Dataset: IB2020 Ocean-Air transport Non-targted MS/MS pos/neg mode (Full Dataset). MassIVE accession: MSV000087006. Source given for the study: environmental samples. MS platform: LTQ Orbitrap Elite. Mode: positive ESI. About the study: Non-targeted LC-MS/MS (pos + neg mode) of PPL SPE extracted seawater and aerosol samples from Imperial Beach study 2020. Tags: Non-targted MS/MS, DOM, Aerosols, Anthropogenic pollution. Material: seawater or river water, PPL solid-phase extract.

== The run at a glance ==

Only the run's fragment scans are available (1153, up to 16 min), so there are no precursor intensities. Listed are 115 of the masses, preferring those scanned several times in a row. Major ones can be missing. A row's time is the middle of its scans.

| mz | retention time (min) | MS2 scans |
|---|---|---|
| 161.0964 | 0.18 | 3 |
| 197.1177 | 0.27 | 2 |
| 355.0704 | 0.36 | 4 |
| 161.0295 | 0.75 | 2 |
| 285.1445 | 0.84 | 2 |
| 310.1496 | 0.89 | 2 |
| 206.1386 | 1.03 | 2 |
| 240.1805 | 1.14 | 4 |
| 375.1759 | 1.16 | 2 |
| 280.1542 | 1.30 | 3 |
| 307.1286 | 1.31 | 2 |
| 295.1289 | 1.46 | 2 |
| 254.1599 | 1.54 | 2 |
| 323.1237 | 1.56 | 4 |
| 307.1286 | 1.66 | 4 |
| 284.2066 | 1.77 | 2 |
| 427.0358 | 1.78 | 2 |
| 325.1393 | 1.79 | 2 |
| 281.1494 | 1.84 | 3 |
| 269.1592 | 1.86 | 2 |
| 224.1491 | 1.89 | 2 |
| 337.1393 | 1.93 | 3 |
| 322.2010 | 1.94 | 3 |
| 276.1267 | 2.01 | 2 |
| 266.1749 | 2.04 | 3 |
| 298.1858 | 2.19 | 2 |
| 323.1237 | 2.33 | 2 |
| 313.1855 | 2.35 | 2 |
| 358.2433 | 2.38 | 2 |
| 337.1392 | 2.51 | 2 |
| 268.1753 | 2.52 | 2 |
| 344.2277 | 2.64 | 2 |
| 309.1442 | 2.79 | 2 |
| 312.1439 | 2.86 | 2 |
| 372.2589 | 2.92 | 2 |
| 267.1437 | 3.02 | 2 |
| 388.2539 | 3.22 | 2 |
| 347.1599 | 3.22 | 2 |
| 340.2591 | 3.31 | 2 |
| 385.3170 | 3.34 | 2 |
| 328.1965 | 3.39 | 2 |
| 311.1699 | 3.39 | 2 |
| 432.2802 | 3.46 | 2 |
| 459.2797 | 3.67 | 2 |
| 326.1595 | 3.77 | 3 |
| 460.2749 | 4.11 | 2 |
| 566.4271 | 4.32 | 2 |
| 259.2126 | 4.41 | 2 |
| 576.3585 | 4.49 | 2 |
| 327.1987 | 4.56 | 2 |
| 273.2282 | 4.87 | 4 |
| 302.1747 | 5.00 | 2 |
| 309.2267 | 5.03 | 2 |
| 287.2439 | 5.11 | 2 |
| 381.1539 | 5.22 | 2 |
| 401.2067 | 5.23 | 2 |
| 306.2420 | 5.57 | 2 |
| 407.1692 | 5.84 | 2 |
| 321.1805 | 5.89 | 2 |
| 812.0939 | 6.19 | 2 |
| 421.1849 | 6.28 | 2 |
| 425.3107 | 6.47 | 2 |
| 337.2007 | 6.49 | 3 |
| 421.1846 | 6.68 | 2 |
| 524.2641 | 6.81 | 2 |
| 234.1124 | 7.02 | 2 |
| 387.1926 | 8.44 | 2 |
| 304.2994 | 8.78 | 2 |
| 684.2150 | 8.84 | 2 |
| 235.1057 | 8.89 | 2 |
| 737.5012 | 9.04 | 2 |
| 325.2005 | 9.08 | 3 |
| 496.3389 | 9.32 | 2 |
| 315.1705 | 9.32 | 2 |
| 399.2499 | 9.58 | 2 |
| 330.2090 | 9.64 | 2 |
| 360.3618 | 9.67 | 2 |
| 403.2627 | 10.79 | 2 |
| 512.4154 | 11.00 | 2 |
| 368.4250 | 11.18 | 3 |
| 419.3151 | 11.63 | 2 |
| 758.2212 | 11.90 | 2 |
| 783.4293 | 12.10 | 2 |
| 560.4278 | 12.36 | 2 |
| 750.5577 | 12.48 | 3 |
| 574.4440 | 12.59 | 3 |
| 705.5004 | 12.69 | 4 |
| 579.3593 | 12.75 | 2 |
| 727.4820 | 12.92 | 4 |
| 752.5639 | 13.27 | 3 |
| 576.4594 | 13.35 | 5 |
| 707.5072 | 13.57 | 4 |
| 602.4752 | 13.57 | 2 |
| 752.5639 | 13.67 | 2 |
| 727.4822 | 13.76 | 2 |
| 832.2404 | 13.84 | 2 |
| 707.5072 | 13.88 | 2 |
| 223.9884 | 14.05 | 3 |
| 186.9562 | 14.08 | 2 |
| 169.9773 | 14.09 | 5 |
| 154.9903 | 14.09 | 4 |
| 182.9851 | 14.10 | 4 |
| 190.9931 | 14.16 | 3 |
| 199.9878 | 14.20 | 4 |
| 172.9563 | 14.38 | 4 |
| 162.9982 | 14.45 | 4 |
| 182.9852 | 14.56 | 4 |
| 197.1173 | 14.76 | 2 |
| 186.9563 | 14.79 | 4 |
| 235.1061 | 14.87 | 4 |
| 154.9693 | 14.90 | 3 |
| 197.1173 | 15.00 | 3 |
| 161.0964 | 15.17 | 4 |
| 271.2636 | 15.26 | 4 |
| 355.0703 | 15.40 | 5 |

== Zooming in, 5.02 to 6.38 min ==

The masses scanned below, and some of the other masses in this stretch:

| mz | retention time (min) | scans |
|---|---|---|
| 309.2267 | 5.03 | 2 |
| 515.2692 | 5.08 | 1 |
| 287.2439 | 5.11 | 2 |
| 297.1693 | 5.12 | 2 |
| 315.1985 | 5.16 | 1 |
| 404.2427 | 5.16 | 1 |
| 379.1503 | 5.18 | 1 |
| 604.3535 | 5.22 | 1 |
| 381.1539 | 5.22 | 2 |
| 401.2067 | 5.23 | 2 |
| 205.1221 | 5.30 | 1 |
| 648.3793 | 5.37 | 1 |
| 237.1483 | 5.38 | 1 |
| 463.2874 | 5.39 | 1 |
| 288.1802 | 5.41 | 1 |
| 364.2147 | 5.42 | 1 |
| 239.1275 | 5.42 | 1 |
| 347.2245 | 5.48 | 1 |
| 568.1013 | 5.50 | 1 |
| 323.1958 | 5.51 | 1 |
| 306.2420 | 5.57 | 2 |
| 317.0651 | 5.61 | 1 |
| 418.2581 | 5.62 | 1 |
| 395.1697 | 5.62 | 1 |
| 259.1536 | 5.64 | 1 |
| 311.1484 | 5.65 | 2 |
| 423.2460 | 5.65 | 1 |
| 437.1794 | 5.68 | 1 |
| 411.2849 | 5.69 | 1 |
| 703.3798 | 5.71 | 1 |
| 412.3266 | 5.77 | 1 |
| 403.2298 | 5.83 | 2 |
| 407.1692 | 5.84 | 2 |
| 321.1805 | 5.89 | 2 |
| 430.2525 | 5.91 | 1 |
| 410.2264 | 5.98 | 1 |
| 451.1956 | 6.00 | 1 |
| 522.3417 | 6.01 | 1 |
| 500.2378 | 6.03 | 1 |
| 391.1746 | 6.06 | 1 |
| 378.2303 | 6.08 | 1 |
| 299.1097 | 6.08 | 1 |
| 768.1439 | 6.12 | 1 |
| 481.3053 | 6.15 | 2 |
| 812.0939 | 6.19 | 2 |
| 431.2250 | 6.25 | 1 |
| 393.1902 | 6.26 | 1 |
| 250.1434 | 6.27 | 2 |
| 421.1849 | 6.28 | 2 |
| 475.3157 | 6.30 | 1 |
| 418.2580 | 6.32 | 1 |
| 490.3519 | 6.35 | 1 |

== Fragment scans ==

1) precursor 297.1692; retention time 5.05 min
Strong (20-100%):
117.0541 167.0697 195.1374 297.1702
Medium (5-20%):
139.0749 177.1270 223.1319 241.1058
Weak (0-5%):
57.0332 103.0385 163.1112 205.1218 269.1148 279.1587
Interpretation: Best ion formula, uncertain: C16H25O5+.
Annotated peaks:
  297.1702 = C16H25O5+ precursor
  241.1058 = C12H17O5+
  223.1319 = C13H19O3+
  205.1218 = C13H17O2+
  195.1374 = C12H19O2+
  177.1270 = C12H17O+
  167.0697 = C9H11O3+
  139.0749 = C8H11O2+
  117.0541 = C5H9O3+

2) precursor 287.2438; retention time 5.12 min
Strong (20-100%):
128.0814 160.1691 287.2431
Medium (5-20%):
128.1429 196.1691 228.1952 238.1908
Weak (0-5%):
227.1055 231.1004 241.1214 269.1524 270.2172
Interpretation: C14H31N4O2+; most likely C14H30N4O2 as [M+H]+. No structure assigned.
Annotated peaks:
  287.2431 = C14H31N4O2+ precursor
  238.1908 = C13H24N3O+
  228.1952 = C13H26NO2+
  196.1691 = C12H22NO+
  160.1691 = C9H22NO+
  128.1429 = C8H18N+
  128.0814 = C5H10N3O+

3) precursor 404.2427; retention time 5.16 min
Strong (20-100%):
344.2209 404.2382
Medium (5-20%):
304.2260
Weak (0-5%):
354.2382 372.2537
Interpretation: The ion is C23H34NO5+.
Annotated peaks:
  404.2382 = C23H34NO5+ precursor
  344.2209 = C21H30NO3+
  304.2260 = C19H30NO2+

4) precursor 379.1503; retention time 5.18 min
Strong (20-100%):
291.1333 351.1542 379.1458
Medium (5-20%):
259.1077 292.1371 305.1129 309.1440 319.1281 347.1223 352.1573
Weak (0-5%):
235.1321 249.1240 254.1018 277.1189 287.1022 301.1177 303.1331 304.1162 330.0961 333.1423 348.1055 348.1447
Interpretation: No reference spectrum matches. Formula candidates: C18H23N2O7+, score 0.57. Top candidate: [M+H]+ of C18H22N2O7. Assuming C18H23N2O7+: fragment formulas: 351.1542 C17H23N2O6+, 348.1055 C17H18NO7+, 347.1223 C17H19N2O6+, 333.1423 C17H21N2O5+, 330.0961 C17H16NO6+, 319.1281 C16H19N2O5+, 309.1440 C15H21N2O5+, 305.1129 C15H17N2O5+, 304.1162 C16H18NO5+, 303.1331 C16H19N2O4+, 301.1177 C16H17N2O4+, 291.1333 C15H19N2O4+, 287.1022 C15H15N2O4+, 254.1018 C12H16NO5+, 235.1321 C14H19O3+. Mass differences fit CO to 351.1542, CH4O to 347.1223, C2H4O2 to 319.1281.

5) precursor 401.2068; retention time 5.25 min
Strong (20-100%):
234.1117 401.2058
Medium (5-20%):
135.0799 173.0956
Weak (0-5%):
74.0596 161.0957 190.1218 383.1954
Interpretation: C22H29N2O5+; most likely C22H28N2O5 as [M+H]+. No structure assigned.
Structure candidates for C22H28N2O5 [M+H]+, most likely first:
  CC(Cc1ccc(OCC2CNC(=O)O2)cc1)NCC(O)COc1ccccc1 (in silico) (20%)
  other (80%)
Annotated peaks:
  401.2058 = C22H29N2O5+ precursor
  234.1117 = C13H16NO3+
  173.0956 = C12H13O+
  161.0957 = C11H13O+
  135.0799 = C9H11O+
  74.0596 = C3H8NO+

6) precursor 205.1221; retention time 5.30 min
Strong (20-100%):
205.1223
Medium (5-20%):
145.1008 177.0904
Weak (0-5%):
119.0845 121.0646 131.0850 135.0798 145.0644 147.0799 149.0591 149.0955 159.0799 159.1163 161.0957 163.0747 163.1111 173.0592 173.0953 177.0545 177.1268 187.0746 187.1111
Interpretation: The ion is C13H17O2+.
Annotated peaks:
  205.1223 = C13H17O2+ precursor
  187.1111 = C13H15O+
  177.1268 = C12H17O+
  177.0904 = C11H13O2+
  173.0953 = C12H13O+
  163.1111 = C11H15O+
  163.0747 = C10H11O2+
  161.0957 = C11H13O+
  159.1163 = C12H15+
  159.0799 = C11H11O+
  149.0955 = C10H13O+
  149.0591 = C9H9O2+
  147.0799 = C10H11O+
  145.1008 = C11H13+
  145.0644 = C10H9O+
  135.0798 = C9H11O+
  131.0850 = C10H11+
  121.0646 = C8H9O+
  119.0845 = C9H11+

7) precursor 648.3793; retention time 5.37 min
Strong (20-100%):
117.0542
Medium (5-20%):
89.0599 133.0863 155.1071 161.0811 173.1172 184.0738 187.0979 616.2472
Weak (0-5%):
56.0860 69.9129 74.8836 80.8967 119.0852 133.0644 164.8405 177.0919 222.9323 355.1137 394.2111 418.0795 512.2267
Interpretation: Best ion formula, uncertain: C28H58NO15+. The call may need more than this one scan.
Structure candidates for C28H54O15 [M+NH4]+, most likely first:
  CCOC(=O)CCOCCOCCOCCOCCOCCOCCOCCOCCOCCOCCOCC(=O)OC (8%)
  COC(=O)CCOCCOCCOCCOCCOCCOCCOCCOCCOCCOCCOCCC(=O)OC (5%)
  COC(=O)COCCOCCOCCOCCOCCOCCOCCOCCOCCOCCOCCOCC1CO1 (in silico) (4%)
  CCOC(=O)CCOCCOCCOCCOCCOCCOCCOCCOCCOCCOCCOCCC(=O)O (3%)
  other (80%)
Annotated peaks:
  173.1172 = C9H17O3+
  161.0811 = C7H13O4+
  133.0863 = C6H13O3+
  117.0542 = C5H9O3+
  89.0599 = C4H9O2+

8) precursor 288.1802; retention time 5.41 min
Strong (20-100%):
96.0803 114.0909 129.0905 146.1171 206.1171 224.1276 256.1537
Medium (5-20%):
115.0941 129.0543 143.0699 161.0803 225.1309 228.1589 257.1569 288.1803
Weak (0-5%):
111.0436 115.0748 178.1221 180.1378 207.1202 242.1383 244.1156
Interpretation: C14H26NO5+; most likely C14H25NO5 as [M+H]+. No structure assigned.
Structure candidates for C14H25NO5 [M+H]+, most likely first:
  COC(=O)CCCCCNC(=O)CCCCCC(=O)O (in silico) (10%)
  COC(=O)CCCCCNC(=O)CCCCC(=O)OC (in silico) (5%)
  other (85%)
Annotated peaks:
  288.1803 = C14H26NO5+ precursor
  256.1537 = C13H22NO4+
  228.1589 = C12H22NO3+
  224.1276 = C12H18NO3+
  206.1171 = C12H16NO2+
  180.1378 = C11H18NO+
  161.0803 = C7H13O4+
  146.1171 = C7H16NO2+
  143.0699 = C7H11O3+
  129.0905 = C7H13O2+
  129.0543 = C6H9O3+
  114.0909 = C6H12NO+
  96.0803 = C6H10N+

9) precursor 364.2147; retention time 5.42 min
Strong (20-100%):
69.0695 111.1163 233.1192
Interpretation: Best ion formula, uncertain: C17H34NO5S+. A better scan would help confirm this.
Annotated peaks:
  233.1192 = C11H21O3S+
  111.1163 = C8H15+
  69.0695 = C5H9+

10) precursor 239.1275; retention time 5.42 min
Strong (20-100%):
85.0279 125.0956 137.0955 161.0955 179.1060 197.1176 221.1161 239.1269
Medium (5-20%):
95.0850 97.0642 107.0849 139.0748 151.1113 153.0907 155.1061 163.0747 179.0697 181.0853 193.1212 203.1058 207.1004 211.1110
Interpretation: C13H19O4+; most likely C13H18O4 as [M+H]+. No structure assigned.
Annotated peaks:
  239.1269 = C13H19O4+ precursor
  221.1161 = C13H17O3+
  207.1004 = C12H15O3+
  203.1058 = C13H15O2+
  193.1212 = C12H17O2+
  181.0853 = C10H13O3+
  179.1060 = C11H15O2+
  179.0697 = C10H11O3+
  163.0747 = C10H11O2+
  161.0955 = C11H13O+
  155.1061 = C9H15O2+
  153.0907 = C9H13O2+
  151.1113 = C10H15O+
  139.0748 = C8H11O2+
  137.0955 = C9H13O+
  125.0956 = C8H13O+
  107.0849 = C8H11+
  97.0642 = C6H9O+
  95.0850 = C7H11+
  85.0279 = C4H5O2+

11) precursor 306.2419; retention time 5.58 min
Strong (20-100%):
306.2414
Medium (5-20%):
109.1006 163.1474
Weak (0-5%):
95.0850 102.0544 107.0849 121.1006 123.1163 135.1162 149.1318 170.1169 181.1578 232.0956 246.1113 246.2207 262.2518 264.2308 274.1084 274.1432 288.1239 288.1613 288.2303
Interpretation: The ion is C19H32NO2+.
Annotated peaks:
  306.2414 = C19H32NO2+ precursor
  288.2303 = C19H30NO+
  264.2308 = C17H30NO+
  262.2518 = C18H32N+
  246.2207 = C17H28N+
  181.1578 = C12H21O+
  170.1169 = C9H16NO2+
  163.1474 = C12H19+
  149.1318 = C11H17+
  135.1162 = C10H15+
  123.1163 = C9H15+
  121.1006 = C9H13+
  109.1006 = C8H13+
  107.0849 = C8H11+
  102.0544 = C4H8NO2+
  95.0850 = C7H11+

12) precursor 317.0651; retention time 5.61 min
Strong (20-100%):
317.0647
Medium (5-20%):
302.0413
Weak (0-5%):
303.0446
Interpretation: The ion is C16H13O7+.
Annotated peaks:
  317.0647 = C16H13O7+ precursor
  302.0413 = C15H10O7+•

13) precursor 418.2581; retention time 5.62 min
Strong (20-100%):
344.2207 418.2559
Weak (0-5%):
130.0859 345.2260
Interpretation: The ion is C24H36NO5+.
Annotated peaks:
  418.2559 = C24H36NO5+ precursor
  344.2207 = C21H30NO3+

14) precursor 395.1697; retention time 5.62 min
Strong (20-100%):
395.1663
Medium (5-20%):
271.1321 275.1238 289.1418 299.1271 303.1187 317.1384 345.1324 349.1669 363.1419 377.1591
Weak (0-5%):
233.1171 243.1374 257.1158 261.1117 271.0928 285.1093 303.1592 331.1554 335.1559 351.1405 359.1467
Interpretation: C20H27O8+; most likely C20H26O8 as [M+H]+. No structure assigned.
Annotated peaks:
  395.1663 = C20H27O8+ precursor
  377.1591 = C20H25O7+
  363.1419 = C19H23O7+
  359.1467 = C20H23O6+
  345.1324 = C19H21O6+
  299.1271 = C18H19O4+
  289.1418 = C17H21O4+
  271.1321 = C17H19O3+
  261.1117 = C15H17O4+
  257.1158 = C16H17O3+
  243.1374 = C16H19O2+
  233.1171 = C14H17O3+

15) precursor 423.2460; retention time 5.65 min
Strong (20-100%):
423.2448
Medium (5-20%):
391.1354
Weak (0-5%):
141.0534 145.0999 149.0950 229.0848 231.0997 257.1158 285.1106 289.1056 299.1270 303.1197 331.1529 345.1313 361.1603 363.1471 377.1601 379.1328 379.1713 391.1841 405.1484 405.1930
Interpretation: The ion is C20H36N2NaO6+. This ion alone may not settle the call.

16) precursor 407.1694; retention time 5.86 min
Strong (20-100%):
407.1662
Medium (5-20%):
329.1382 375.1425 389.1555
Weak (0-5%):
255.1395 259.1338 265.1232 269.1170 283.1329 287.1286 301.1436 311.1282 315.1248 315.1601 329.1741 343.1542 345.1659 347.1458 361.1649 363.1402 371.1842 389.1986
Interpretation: The ion is C21H27O8+. A better scan would help confirm this.

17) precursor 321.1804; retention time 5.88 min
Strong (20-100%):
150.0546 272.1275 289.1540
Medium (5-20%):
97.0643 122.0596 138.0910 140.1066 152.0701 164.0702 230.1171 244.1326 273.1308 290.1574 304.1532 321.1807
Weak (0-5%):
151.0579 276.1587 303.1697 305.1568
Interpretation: C17H25N2O4+; most likely C17H24N2O4 as [M+H]+. No structure assigned.
Annotated peaks:
  321.1807 = C17H25N2O4+ precursor
  304.1532 = C17H22NO4+
  289.1540 = C16H21N2O3+
  272.1275 = C16H18NO3+
  244.1326 = C15H18NO2+
  230.1171 = C14H16NO2+
  164.0702 = C9H10NO2+
  152.0701 = C8H10NO2+
  150.0546 = C8H8NO2+
  140.1066 = C8H14NO+
  138.0910 = C8H12NO+
  122.0596 = C7H8NO+
  97.0643 = C6H9O+

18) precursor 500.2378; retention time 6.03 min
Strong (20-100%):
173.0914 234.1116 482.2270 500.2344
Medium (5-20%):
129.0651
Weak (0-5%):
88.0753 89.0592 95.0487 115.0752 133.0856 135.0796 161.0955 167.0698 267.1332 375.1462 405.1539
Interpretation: Best ion formula, uncertain: C26H34N3O7+.
Annotated peaks:
  500.2344 = C26H34N3O7+ precursor
  482.2270 = C26H32N3O6+
  267.1332 = C13H19N2O4+
  234.1116 = C13H16NO3+
  173.0914 = C7H13N2O3+
  129.0651 = C5H9N2O2+

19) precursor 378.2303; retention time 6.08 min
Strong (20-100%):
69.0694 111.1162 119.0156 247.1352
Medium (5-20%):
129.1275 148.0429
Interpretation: Best ion formula, uncertain: C18H36NO5S+.
Annotated peaks:
  247.1352 = C12H23O3S+
  148.0429 = C5H10NO2S+
  129.1275 = C8H17O+
  119.0156 = C4H7O2S+
  111.1162 = C8H15+
  69.0694 = C5H9+

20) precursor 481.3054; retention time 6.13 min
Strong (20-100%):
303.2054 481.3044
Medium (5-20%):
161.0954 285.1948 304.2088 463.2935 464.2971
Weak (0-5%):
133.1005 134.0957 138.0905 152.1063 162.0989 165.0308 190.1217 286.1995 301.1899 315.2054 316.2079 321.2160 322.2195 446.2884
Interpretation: Best ion formula, uncertain: C29H41N2O4+.
Structure candidates for C29H40N2O4 [M+H]+, most likely first:
  CCC1C(C)CC2C1C=CC1C3CC=CC(=O)NCCCC4NC(=O)C(=C4O)C(=O)CCC3CC12 (in silico) (13%)
  other (87%)
Annotated peaks:
  481.3044 = C29H41N2O4+ precursor
  463.2935 = C29H39N2O3+
  321.2160 = C18H29N2O3+
  315.2054 = C19H27N2O2+
  303.2054 = C18H27N2O2+
  285.1948 = C18H25N2O+
  161.0954 = C11H13O+
  152.1063 = C9H14NO+
  133.1005 = C10H13+

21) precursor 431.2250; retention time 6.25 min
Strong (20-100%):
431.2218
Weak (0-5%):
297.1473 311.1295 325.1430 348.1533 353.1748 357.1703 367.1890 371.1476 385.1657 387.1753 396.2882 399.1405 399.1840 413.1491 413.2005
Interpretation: Best ion formula, uncertain: C19H36NaO9+. This ion alone may not settle the call.

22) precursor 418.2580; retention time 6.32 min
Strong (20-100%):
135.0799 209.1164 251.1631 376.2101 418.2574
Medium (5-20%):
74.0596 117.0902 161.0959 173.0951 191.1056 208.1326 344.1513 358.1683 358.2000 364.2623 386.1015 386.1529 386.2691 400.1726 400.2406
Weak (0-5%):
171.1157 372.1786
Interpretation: C24H36NO5+; most likely C24H35NO5 as [M+H]+. No structure assigned.
Structure candidates for C24H35NO5 [M+H]+, most likely first:
  CC(C)OCC(O)COc1ccc(C(C)(C)c2ccc(OCC(O)CN)cc2)cc1 (in silico) (14%)
  other (86%)
Annotated peaks:
  418.2574 = C24H36NO5+ precursor
  376.2101 = C21H30NO5+
  358.2000 = C21H28NO4+
  251.1631 = C15H23O3+
  209.1164 = C12H17O3+
  208.1326 = C12H18NO2+
  191.1056 = C12H15O2+
  173.0951 = C12H13O+
  171.1157 = C13H15+
  161.0959 = C11H13O+
  135.0799 = C9H11O+
  117.0902 = C6H13O2+
  74.0596 = C3H8NO+

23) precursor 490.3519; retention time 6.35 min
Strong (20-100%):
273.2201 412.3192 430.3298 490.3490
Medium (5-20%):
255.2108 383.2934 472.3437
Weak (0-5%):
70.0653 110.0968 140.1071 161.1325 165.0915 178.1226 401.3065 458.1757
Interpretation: C29H48NO5+; most likely C29H47NO5 as [M+H]+. No structure assigned. Likely class: Steroids and steroid derivatives.
Structure candidates for C29H47NO5 [M+H]+, most likely first:
  CC(=O)OC1CC(CO)CNC12OC1CC3C4CCC5CC(O)CCC5(C)C4CCC3(C)C1C2C (in silico) (17%)
  other (83%)
Annotated peaks:
  490.3490 = C29H48NO5+ precursor
  430.3298 = C27H44NO3+
  412.3192 = C27H42NO2+
  383.2934 = C26H39O2+
  273.2201 = C19H29O+

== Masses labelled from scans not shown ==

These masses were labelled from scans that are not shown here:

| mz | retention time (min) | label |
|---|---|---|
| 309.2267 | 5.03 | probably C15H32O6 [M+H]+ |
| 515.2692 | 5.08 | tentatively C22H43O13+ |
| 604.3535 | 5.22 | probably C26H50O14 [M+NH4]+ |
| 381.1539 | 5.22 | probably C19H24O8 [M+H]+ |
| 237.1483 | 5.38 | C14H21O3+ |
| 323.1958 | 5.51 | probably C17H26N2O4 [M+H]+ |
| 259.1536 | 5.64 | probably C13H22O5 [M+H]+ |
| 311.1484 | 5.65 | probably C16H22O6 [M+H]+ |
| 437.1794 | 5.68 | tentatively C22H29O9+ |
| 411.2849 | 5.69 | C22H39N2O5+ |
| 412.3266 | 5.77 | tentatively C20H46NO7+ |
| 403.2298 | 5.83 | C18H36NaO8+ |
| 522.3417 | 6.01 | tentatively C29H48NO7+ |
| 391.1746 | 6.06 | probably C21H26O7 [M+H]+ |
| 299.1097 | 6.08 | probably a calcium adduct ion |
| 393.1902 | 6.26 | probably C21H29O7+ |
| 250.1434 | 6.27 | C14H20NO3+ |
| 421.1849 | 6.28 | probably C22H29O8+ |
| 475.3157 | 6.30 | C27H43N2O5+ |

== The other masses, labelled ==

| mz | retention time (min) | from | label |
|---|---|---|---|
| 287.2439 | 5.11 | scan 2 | probably C14H30N4O2 [M+H]+ |
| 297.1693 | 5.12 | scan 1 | tentatively C16H25O5+ |
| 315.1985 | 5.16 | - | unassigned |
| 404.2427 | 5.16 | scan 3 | C23H34NO5+ |
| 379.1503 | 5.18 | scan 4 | unassigned |
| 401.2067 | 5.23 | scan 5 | probably C22H28N2O5 [M+H]+ |
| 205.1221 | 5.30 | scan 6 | C13H17O2+ |
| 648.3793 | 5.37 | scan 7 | tentatively C28H58NO15+ |
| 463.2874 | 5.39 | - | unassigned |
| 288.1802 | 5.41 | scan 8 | probably C14H25NO5 [M+H]+ |
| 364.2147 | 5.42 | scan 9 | tentatively C17H34NO5S+ |
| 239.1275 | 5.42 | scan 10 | probably C13H18O4 [M+H]+ |
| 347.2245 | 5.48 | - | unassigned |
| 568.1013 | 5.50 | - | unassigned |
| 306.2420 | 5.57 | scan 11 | C19H32NO2+ |
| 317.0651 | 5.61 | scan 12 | C16H13O7+ |
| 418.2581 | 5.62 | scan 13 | C24H36NO5+ |
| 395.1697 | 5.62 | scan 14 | probably C20H26O8 [M+H]+ |
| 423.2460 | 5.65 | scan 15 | probably C20H36N2NaO6+ |
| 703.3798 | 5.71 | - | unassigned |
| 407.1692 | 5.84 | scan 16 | probably C21H27O8+ |
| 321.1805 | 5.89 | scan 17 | probably C17H24N2O4 [M+H]+ |
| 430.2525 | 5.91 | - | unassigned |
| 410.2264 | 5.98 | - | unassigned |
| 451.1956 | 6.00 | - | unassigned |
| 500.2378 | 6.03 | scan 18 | tentatively C26H34N3O7+ |
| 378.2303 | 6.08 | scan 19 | tentatively C18H36NO5S+ |
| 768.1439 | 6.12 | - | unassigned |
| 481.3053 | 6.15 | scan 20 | tentatively C29H41N2O4+ |
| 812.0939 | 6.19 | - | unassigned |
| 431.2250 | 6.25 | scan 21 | tentatively C19H36NaO9+ |
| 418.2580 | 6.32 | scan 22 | probably C24H35NO5 [M+H]+ |
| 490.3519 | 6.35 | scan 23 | probably C29H47NO5 [M+H]+ |